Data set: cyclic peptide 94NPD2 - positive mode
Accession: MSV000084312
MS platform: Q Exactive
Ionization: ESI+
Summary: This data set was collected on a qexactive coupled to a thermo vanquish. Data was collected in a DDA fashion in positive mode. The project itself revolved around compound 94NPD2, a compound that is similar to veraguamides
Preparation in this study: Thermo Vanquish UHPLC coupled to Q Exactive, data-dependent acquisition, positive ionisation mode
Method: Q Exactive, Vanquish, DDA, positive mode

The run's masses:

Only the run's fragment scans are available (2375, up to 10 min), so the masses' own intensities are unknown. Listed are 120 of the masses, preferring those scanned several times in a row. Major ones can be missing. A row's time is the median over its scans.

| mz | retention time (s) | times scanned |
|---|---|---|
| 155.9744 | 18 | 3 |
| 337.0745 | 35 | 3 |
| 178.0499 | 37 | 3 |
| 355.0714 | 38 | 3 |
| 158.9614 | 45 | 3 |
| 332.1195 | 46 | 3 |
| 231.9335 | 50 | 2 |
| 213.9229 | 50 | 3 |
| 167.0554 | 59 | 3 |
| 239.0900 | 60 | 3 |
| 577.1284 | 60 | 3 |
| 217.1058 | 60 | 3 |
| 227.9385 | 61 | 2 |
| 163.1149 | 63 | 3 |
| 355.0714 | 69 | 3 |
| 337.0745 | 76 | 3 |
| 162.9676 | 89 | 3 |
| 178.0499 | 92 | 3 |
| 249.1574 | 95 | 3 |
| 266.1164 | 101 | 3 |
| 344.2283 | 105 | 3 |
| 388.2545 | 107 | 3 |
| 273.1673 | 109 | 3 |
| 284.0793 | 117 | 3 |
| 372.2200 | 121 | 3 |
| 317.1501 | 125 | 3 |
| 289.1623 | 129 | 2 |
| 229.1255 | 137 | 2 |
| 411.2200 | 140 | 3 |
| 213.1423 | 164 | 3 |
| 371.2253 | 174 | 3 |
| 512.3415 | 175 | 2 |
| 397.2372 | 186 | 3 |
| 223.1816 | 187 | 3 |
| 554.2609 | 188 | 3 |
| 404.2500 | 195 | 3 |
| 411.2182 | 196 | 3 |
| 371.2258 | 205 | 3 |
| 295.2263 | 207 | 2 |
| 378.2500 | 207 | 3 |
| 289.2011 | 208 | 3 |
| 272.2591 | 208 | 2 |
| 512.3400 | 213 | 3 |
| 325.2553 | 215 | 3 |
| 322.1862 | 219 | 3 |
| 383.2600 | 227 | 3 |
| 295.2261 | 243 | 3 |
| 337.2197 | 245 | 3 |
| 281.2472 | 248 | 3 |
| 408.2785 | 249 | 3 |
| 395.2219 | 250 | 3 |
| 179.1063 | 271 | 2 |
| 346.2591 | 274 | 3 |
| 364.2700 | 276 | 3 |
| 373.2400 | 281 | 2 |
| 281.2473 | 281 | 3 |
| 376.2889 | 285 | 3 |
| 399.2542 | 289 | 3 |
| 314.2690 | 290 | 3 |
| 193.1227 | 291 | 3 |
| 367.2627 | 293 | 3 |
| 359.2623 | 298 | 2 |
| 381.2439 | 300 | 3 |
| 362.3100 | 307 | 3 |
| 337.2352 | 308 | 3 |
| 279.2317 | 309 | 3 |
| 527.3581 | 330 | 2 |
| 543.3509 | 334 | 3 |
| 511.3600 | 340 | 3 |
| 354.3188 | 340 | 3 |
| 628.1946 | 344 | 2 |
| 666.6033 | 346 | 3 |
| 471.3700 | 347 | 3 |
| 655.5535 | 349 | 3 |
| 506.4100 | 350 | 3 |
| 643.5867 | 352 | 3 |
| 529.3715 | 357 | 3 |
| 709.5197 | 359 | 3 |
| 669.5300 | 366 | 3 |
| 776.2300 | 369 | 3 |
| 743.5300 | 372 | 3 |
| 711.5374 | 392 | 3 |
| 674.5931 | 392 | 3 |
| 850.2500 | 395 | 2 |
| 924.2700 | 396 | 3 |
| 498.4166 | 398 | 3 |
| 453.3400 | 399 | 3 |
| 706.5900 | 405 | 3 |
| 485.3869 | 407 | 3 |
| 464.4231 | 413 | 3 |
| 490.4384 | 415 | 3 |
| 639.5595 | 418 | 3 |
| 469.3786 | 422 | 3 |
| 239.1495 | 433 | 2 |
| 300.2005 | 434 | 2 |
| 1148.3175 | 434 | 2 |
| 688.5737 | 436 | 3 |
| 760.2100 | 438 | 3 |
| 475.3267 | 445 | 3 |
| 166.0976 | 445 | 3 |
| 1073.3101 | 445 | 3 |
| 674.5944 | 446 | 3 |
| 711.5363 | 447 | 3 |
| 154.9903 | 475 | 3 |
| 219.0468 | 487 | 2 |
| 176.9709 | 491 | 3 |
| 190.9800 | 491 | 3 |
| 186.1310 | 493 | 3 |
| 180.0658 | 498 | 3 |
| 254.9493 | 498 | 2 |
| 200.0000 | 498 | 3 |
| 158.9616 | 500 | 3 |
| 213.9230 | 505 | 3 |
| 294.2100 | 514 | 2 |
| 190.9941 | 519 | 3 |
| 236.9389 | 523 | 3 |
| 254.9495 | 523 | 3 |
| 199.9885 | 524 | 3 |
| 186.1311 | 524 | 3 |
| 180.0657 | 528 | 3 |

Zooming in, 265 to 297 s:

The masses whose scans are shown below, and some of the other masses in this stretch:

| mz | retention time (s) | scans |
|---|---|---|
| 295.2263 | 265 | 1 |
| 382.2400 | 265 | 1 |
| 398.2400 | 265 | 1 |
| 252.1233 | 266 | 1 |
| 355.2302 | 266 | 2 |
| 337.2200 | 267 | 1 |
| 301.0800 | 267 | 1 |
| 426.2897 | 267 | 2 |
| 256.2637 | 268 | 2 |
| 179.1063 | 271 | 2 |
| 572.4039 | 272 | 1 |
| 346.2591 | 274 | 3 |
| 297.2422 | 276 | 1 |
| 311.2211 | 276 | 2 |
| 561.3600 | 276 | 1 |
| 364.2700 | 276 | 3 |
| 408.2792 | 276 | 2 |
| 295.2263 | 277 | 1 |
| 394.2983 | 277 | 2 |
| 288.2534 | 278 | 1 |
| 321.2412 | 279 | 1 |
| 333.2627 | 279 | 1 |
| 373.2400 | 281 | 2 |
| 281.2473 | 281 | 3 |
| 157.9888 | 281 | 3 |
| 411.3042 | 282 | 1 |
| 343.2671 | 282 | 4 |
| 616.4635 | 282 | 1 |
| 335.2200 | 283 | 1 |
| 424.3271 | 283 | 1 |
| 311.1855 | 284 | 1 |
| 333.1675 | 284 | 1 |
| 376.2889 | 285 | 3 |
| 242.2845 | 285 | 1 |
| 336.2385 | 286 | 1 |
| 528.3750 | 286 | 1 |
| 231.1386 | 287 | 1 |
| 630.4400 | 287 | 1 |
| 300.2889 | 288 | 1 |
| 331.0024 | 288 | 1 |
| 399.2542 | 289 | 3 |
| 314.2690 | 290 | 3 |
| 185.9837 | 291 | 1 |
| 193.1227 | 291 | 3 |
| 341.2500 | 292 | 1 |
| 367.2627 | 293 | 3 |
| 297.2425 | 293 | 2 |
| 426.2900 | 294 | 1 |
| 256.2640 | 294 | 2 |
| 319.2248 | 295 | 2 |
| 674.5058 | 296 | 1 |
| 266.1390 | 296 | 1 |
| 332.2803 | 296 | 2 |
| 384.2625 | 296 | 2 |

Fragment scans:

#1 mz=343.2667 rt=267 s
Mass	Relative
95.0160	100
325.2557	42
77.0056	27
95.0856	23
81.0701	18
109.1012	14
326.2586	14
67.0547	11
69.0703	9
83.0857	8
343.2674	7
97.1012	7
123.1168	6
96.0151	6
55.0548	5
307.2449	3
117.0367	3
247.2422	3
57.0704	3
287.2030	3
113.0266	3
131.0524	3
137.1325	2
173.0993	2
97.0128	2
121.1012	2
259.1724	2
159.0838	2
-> Ion formula probably C20H39O2S+. Confidence 0.76.
Peak formulas, by exact mass: 55.0548 C4H7+ | 67.0547 C5H7+ | 69.0703 C5H9+ | 77.0056 C2H5OS+ | 81.0701 C6H9+ | 83.0857 C6H11+ | 95.0160 C2H7O2S+ | 95.0856 C7H11+ | 97.1012 C7H13+ | 109.1012 C8H13+ | 123.1168 C9H15+ | 325.2557 C20H37OS+ (loss of H2O) | 343.2674 precursor

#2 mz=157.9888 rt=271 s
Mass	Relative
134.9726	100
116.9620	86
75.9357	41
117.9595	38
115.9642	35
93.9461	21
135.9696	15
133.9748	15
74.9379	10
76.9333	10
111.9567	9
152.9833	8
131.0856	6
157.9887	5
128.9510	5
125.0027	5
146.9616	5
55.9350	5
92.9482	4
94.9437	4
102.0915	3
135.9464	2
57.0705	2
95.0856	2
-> Likely inorganic or metal-containing ion. Confidence 0.80.

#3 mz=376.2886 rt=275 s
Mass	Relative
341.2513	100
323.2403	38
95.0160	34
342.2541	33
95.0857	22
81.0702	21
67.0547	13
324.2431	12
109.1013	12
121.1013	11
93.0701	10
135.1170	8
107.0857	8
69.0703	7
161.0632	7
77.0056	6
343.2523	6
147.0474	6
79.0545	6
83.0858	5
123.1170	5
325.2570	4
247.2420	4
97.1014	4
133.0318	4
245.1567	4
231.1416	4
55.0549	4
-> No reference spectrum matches. Tentative formulas, best first: C20H42NO3S+, score 0.52. If right, neutral C20H41NO3S, [M+H]+. Under C20H42NO3S+: fragment formulas: 341.2513 C20H37O2S+, 323.2403 C20H35OS+, 161.0632 C7H13O2S+, 147.0474 C6H11O2S+, 135.1170 C10H15+, 123.1170 C9H15+, 121.1013 C9H13+, 109.1013 C8H13+, 107.0857 C8H11+, 95.0857 C7H11+, 95.0160 C2H7O2S+, 93.0701 C7H9+, 83.0858 C6H11+, 81.0702 C6H9+, 79.0545 C6H7+, 77.0056 C2H5OS+, 69.0703 C5H9+, 67.0547 C5H7+. Mass differences fit H2O + NH3 to 341.2513.

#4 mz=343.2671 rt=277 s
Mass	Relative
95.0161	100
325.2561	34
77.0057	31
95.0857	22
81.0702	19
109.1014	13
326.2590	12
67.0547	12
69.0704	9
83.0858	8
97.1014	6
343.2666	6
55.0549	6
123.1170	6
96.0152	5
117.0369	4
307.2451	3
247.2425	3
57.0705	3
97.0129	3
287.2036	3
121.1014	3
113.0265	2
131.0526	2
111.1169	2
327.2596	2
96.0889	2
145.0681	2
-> Ion formula probably C20H39O2S+. Confidence 0.76.
Peak formulas, by exact mass: 55.0549 C4H7+ | 67.0547 C5H7+ | 69.0704 C5H9+ | 77.0057 C2H5OS+ | 81.0702 C6H9+ | 83.0858 C6H11+ | 95.0161 C2H7O2S+ | 95.0857 C7H11+ | 97.1014 C7H13+ | 109.1014 C8H13+ | 123.1170 C9H15+ | 325.2561 C20H37OS+ (loss of H2O) | 343.2666 precursor

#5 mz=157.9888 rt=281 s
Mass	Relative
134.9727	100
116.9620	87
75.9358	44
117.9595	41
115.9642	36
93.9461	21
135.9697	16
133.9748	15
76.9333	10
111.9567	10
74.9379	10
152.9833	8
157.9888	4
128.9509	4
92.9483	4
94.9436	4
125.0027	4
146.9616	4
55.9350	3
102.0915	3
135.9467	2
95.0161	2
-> Likely inorganic or metal-containing ion. Confidence 0.80.

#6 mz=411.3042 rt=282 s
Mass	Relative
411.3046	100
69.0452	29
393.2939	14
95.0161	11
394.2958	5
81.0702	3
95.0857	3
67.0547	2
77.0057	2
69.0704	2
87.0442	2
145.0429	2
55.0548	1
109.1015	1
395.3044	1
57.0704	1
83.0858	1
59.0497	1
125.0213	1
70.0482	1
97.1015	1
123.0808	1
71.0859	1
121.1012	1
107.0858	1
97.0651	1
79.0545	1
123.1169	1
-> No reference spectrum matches. Tentative formulas, best first: C23H43N2O2S+, score 0.82. If right, neutral C23H42N2O2S, [M+H]+. Under C23H43N2O2S+: fragment formulas: 393.2939 C23H41N2OS+, 145.0429 C5H9N2OS+, 109.1015 C8H13+, 95.0857 C7H11+, 95.0161 C2H7O2S+, 87.0442 C4H7O2+, 83.0858 C6H11+, 81.0702 C6H9+, 77.0057 C2H5OS+, 69.0704 C5H9+, 69.0452 C3H5N2+, 67.0547 C5H7+, 57.0704 C4H9+, 55.0548 C4H7+. Mass differences fit H2O to 393.2939.

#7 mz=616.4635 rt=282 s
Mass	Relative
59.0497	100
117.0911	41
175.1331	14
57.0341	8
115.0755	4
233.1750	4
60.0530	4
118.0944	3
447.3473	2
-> Likely PPG (10), CC(O)COC(C)COC(C)COC(C)COC(C)COC(C)COC(C)COC(C)COC(C)COC(C)CO (C30H62O11, [M+NH4]+). Confidence 0.81. Likely class: Organooxygen compounds.
Peak formulas, by exact mass: 57.0341 C3H5O+ | 59.0497 C3H7O+ | 115.0755 C6H11O2+ | 117.0911 C6H13O2+ | 175.1331 C9H19O3+ | 233.1750 C12H25O4+
Possible structures for C30H62O11 [M+NH4]+ (probability): PPG (10), CC(O)COC(C)COC(C)COC(C)COC(C)COC(C)COC(C)COC(C)COC(C)COC(C)CO: 81% | CC(O)COC(C)COC(C)COC(C)COC(C)COCC(C)OCC(C)OCC(C)OCC(C)OCC(C)O: 6% | not listed: 13%

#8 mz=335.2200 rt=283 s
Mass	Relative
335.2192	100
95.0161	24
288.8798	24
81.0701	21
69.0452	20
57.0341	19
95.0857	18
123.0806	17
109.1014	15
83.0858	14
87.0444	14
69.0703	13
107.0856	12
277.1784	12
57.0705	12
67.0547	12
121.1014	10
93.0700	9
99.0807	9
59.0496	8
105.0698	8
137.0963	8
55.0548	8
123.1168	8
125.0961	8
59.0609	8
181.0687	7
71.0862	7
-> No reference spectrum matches. No formula scored well. By mass alone: 123.1168 C9H15+, 121.1014 C9H13+, 109.1014 C8H13+, 107.0856 C8H11+, 105.0698 C8H9+, 95.0857 C7H11+, 93.0700 C7H9+, 87.0444 C4H7O2+, 83.0858 C6H11+, 81.0701 C6H9+, 71.0862 C5H11+, 69.0703 C5H9+, 69.0452 C3H5N2+, 67.0547 C5H7+, 59.0609 C2H7N2+, 59.0496 C3H7O+, 57.0705 C4H9+, 57.0341 C3H5O+, 55.0548 C4H7+.

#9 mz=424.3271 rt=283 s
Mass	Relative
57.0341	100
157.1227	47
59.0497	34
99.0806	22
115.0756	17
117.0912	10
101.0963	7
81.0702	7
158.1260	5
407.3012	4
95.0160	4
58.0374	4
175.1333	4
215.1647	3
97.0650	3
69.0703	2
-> Tentatively C=CCOCC(C)OCC(C)OCC(C)OCC(C)OCC(C)OCC(C)O (C21H42O7, [M+NH4]+). Confidence 0.61.
Peak formulas, by exact mass: 57.0341 C3H5O+ | 59.0497 C3H7O+ | 81.0702 C6H9+ | 99.0806 C6H11O+ | 101.0963 C6H13O+ | 115.0756 C6H11O2+ | 117.0912 C6H13O2+ | 157.1227 C9H17O2+ | 407.3012 C21H43O7+ (loss of NH3)
Possible structures for C21H42O7 [M+NH4]+ (probability): C=CCOCC(C)OCC(C)OCC(C)OCC(C)OCC(C)OCC(C)O: 61% | C=CCOC(C)COC(C)COC(C)COC(C)COC(C)COC(C)CO (in silico): 3% | not listed: 36%

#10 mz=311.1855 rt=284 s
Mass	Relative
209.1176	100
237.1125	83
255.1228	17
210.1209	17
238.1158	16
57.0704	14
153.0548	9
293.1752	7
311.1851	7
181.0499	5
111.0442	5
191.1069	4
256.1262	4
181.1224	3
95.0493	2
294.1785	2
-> Ion C17H27O5+, likely [M+H]+ of C17H26O5; structure open. Confidence 0.87.
Peak formulas, by exact mass: 57.0704 C4H9+ | 111.0442 C6H7O2+ | 153.0548 C8H9O3+ | 181.0499 C9H9O4+ | 191.1069 C12H15O2+ | 209.1176 C12H17O3+ | 237.1125 C13H17O4+ (loss of C4H10O) | 255.1228 C13H19O5+ (loss of C4H8) | 293.1752 C17H25O4+ (loss of H2O) | 311.1851 precursor

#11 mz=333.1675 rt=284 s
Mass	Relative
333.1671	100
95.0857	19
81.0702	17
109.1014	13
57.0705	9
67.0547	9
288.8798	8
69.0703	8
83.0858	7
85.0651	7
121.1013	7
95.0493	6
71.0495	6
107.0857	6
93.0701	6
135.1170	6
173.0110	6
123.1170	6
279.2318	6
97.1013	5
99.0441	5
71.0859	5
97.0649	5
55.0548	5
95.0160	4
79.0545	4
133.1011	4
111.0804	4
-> Appears at about the same time as scan 10, and together they fit one molecule, C17H26O5, as [M+H]+ there and [M+Na]+ here. The ion is then C17H26NaO5+.
Peak formulas, by exact mass: 55.0548 C4H7+ | 57.0705 C4H9+ | 67.0547 C5H7+ | 69.0703 C5H9+ | 71.0495 C4H7O+ | 71.0859 C5H11+ | 79.0545 C6H7+ | 81.0702 C6H9+ | 83.0858 C6H11+ | 85.0651 C5H9O+ | 93.0701 C7H9+ | 95.0493 C6H7O+ | 95.0857 C7H11+ | 97.0649 C6H9O+ | 97.1013 C7H13+ | 99.0441 C5H7O2+ | 107.0857 C8H11+ | 109.1014 C8H13+ | 111.0804 C7H11O+ | 121.1013 C9H13+ | 123.1170 C9H15+ | 133.1011 C10H13+ | 135.1170 C10H15+ | 333.1671 precursor

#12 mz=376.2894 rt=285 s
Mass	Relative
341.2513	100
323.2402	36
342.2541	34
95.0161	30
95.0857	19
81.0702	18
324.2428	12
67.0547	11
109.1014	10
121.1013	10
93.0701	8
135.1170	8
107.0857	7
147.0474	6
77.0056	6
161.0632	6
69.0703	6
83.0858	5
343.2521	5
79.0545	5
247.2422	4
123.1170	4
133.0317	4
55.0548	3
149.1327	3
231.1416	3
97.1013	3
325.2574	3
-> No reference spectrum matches. No formula scored well. Mass differences fit H2O + NH3 to 341.2513. By mass alone: 135.1170 C10H15+, 121.1013 C9H13+, 109.1014 C8H13+, 107.0857 C8H11+, 95.0857 C7H11+, 93.0701 C7H9+, 83.0858 C6H11+, 81.0702 C6H9+, 79.0545 C6H7+, 69.0703 C5H9+, 67.0547 C5H7+.

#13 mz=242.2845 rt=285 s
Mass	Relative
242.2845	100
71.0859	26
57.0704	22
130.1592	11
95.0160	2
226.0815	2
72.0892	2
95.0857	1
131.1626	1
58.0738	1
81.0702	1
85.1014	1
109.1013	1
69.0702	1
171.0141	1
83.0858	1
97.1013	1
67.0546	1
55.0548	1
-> The ion is C16H36N+. Confidence 1.00. Likely class: Organonitrogen compounds.
Peak formulas, by exact mass: 57.0704 C4H9+ | 71.0859 C5H11+ | 130.1592 C8H20N+ | 242.2845 precursor

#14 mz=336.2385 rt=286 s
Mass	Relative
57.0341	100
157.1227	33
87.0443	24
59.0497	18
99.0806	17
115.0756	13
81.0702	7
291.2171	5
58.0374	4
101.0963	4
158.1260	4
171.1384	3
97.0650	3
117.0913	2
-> Ion C16H34NO6+, likely [M+NH4]+ of C16H30O6; structure open. Confidence 0.77.
Peak formulas, by exact mass: 57.0341 C3H5O+ | 59.0497 C3H7O+ | 81.0702 C6H9+ | 87.0443 C4H7O2+ | 99.0806 C6H11O+ | 101.0963 C6H13O+ | 115.0756 C6H11O2+ | 157.1227 C9H17O2+ | 291.2171 C15H31O5+ (loss of CH3NO)

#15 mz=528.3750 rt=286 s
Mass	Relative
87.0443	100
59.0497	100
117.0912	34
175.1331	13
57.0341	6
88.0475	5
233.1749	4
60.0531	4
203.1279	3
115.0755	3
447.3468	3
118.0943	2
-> Ion C25H54NO10+, likely [M+NH4]+ of C25H50O10; structure open. Confidence 0.89.
Peak formulas, by exact mass: 57.0341 C3H5O+ | 59.0497 C3H7O+ | 87.0443 C4H7O2+ | 117.0912 C6H13O2+ | 175.1331 C9H19O3+

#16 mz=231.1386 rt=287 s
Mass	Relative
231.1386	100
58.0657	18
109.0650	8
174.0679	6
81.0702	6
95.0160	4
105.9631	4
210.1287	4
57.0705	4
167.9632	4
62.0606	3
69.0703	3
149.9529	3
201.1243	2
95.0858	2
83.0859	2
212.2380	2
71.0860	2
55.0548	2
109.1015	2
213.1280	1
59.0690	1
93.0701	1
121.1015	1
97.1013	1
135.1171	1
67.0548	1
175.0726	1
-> Ion formula probably C15H19O2+.

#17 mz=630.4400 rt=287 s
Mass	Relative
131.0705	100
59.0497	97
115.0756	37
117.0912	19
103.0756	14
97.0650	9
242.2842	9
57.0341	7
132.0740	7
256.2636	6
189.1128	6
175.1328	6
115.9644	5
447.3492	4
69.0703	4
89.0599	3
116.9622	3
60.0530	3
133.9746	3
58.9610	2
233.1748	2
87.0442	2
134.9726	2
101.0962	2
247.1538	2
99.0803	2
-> Ion C30H64NO12+, likely [M+NH4]+ of C30H60O12; structure open. Confidence 0.92.
Peak formulas, by exact mass: 57.0341 C3H5O+ | 59.0497 C3H7O+ | 97.0650 C6H9O+ | 103.0756 C5H11O2+ | 115.0756 C6H11O2+ | 117.0912 C6H13O2+ | 131.0705 C6H11O3+ | 175.1328 C9H19O3+ | 189.1128 C9H17O4+ | 242.2842 C16H36N+ | 256.2636 C16H34NO+
Possible structures for C30H60O12 [M+NH4]+ (probability): CC(O)COC(C)COC(C)COC(C)COC(C)COC(C)COC(C)COC(C)COC(C)COC(C)C(=O)O (in silico): 11% | CC(O)COC(C)COC(C)COC(C)COC(C)COC(C)COC(C)COC(C)COC(C)COCCC(=O)O: 4% | not listed: 85%

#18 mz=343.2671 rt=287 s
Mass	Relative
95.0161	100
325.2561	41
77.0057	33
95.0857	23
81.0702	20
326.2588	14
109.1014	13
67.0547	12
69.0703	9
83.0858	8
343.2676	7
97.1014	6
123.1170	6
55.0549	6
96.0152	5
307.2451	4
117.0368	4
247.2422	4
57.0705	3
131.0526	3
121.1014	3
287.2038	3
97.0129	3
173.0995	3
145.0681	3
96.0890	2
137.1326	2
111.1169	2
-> Ion formula probably C20H39O2S+. Confidence 0.62.
Peak formulas, by exact mass: 55.0549 C4H7+ | 67.0547 C5H7+ | 69.0703 C5H9+ | 77.0057 C2H5OS+ | 81.0702 C6H9+ | 83.0858 C6H11+ | 95.0161 C2H7O2S+ | 95.0857 C7H11+ | 97.1014 C7H13+ | 109.1014 C8H13+ | 123.1170 C9H15+ | 307.2451 C20H35S+ (loss of 2 H2O) | 325.2561 C20H37OS+ (loss of H2O) | 343.2676 precursor

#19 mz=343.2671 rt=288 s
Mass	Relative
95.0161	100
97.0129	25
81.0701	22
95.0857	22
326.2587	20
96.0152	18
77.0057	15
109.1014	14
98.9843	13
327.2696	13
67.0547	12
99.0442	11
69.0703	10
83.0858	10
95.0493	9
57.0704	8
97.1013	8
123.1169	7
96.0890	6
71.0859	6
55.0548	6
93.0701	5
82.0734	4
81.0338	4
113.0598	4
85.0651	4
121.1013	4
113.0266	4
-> Ion formula probably C20H39O2S+. A better scan would help confirm this. Confidence 0.70.
Peak formulas, by exact mass: 55.0548 C4H7+ | 57.0704 C4H9+ | 67.0547 C5H7+ | 69.0703 C5H9+ | 71.0859 C5H11+ | 77.0057 C2H5OS+ | 81.0338 C5H5O+ | 81.0701 C6H9+ | 83.0858 C6H11+ | 85.0651 C5H9O+ | 93.0701 C7H9+ | 95.0161 C2H7O2S+ | 95.0493 C6H7O+ | 95.0857 C7H11+ | 97.1013 C7H13+ | 99.0442 C5H7O2+ | 109.1014 C8H13+ | 113.0598 C6H9O2+ | 123.1169 C9H15+
Possible structures for C20H38O2S [M+H]+ (probability): CCCCCC=CCC=CCCCCCCCCS(=O)CCO (in silico): 11% | not listed: 89%

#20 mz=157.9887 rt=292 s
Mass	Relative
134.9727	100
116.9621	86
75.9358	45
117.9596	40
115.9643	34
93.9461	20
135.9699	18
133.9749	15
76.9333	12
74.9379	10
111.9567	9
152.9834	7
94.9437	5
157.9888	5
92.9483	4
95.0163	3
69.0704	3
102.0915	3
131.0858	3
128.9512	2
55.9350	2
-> Likely inorganic or metal-containing ion. Confidence 0.80.

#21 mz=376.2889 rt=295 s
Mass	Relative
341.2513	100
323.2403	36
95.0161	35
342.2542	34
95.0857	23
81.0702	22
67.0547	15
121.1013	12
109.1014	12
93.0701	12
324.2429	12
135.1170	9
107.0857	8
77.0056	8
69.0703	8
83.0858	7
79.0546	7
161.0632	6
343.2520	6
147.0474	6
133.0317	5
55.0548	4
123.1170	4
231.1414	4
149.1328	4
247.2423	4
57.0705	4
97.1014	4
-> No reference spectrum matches. Tentative formulas, best first: C20H42NO3S+, score 0.44. Mass differences fit H2O + NH3 to 341.2513. By mass alone: 135.1170 C10H15+, 121.1013 C9H13+, 109.1014 C8H13+, 107.0857 C8H11+, 95.0857 C7H11+, 93.0701 C7H9+, 83.0858 C6H11+, 81.0702 C6H9+, 79.0546 C6H7+, 69.0703 C5H9+, 67.0547 C5H7+.

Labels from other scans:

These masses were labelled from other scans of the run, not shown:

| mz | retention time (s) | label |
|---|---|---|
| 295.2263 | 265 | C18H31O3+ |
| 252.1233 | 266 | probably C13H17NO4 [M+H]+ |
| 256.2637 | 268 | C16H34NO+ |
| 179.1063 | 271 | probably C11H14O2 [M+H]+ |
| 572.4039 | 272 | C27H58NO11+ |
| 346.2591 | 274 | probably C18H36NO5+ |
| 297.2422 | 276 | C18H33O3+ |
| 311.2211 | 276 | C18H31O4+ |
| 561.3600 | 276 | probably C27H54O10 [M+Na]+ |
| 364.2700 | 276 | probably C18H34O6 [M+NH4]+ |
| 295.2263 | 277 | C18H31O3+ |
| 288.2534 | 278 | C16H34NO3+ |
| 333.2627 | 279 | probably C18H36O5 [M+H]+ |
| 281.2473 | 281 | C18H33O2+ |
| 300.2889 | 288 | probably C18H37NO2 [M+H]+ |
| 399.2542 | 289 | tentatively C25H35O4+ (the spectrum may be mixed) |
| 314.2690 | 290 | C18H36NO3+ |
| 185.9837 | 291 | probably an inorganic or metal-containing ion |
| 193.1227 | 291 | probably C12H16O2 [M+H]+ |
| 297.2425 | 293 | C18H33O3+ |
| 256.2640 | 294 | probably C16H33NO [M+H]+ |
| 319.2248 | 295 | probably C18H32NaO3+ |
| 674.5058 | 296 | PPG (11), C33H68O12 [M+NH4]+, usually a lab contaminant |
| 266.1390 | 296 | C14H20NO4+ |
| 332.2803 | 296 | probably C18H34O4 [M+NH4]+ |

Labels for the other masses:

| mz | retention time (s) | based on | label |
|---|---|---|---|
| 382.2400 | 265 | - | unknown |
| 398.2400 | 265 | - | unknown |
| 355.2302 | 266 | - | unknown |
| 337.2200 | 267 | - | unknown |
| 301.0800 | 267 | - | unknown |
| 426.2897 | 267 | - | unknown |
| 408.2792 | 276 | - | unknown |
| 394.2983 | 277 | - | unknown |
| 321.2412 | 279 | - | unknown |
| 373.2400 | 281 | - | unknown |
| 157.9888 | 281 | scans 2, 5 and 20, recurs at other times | probably an inorganic or metal-containing ion (perhaps background, or a peak's tail) |
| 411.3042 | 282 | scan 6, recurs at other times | unknown (perhaps background, or a peak's tail) |
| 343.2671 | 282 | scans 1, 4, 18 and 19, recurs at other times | tentatively C20H39O2S+ (perhaps background, or a peak's tail) |
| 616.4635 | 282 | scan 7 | likely PPG (10), C30H62O11 [M+NH4]+, usually a lab contaminant |
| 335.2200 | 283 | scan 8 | unknown |
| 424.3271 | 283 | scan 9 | tentatively C=CCOCC(C)OCC(C)OCC(C)OCC(C)OCC(C)OCC(C)O, C21H42O7 [M+NH4]+, usually a lab contaminant |
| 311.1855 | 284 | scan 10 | probably C17H26O5 [M+H]+ |
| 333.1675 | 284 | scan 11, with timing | probably [M+Na]+ of the molecule that gives 311.1855 (C17H26O5) |
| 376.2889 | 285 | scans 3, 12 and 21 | unknown |
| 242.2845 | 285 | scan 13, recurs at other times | C16H36N+ (perhaps background, or a peak's tail) |
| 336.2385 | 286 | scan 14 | probably C16H30O6 [M+NH4]+ |
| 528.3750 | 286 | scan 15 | probably C25H50O10 [M+NH4]+ |
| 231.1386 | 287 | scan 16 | tentatively C15H19O2+ |
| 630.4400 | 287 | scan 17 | probably C30H60O12 [M+NH4]+ |
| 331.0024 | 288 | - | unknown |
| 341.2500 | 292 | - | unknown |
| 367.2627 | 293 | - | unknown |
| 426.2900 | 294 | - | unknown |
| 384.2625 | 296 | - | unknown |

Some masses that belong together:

- At 284 s, 2 masses probably come from one molecule, C17H26O5: 311.1855 [M+H]+ and 333.1675 [M+Na]+.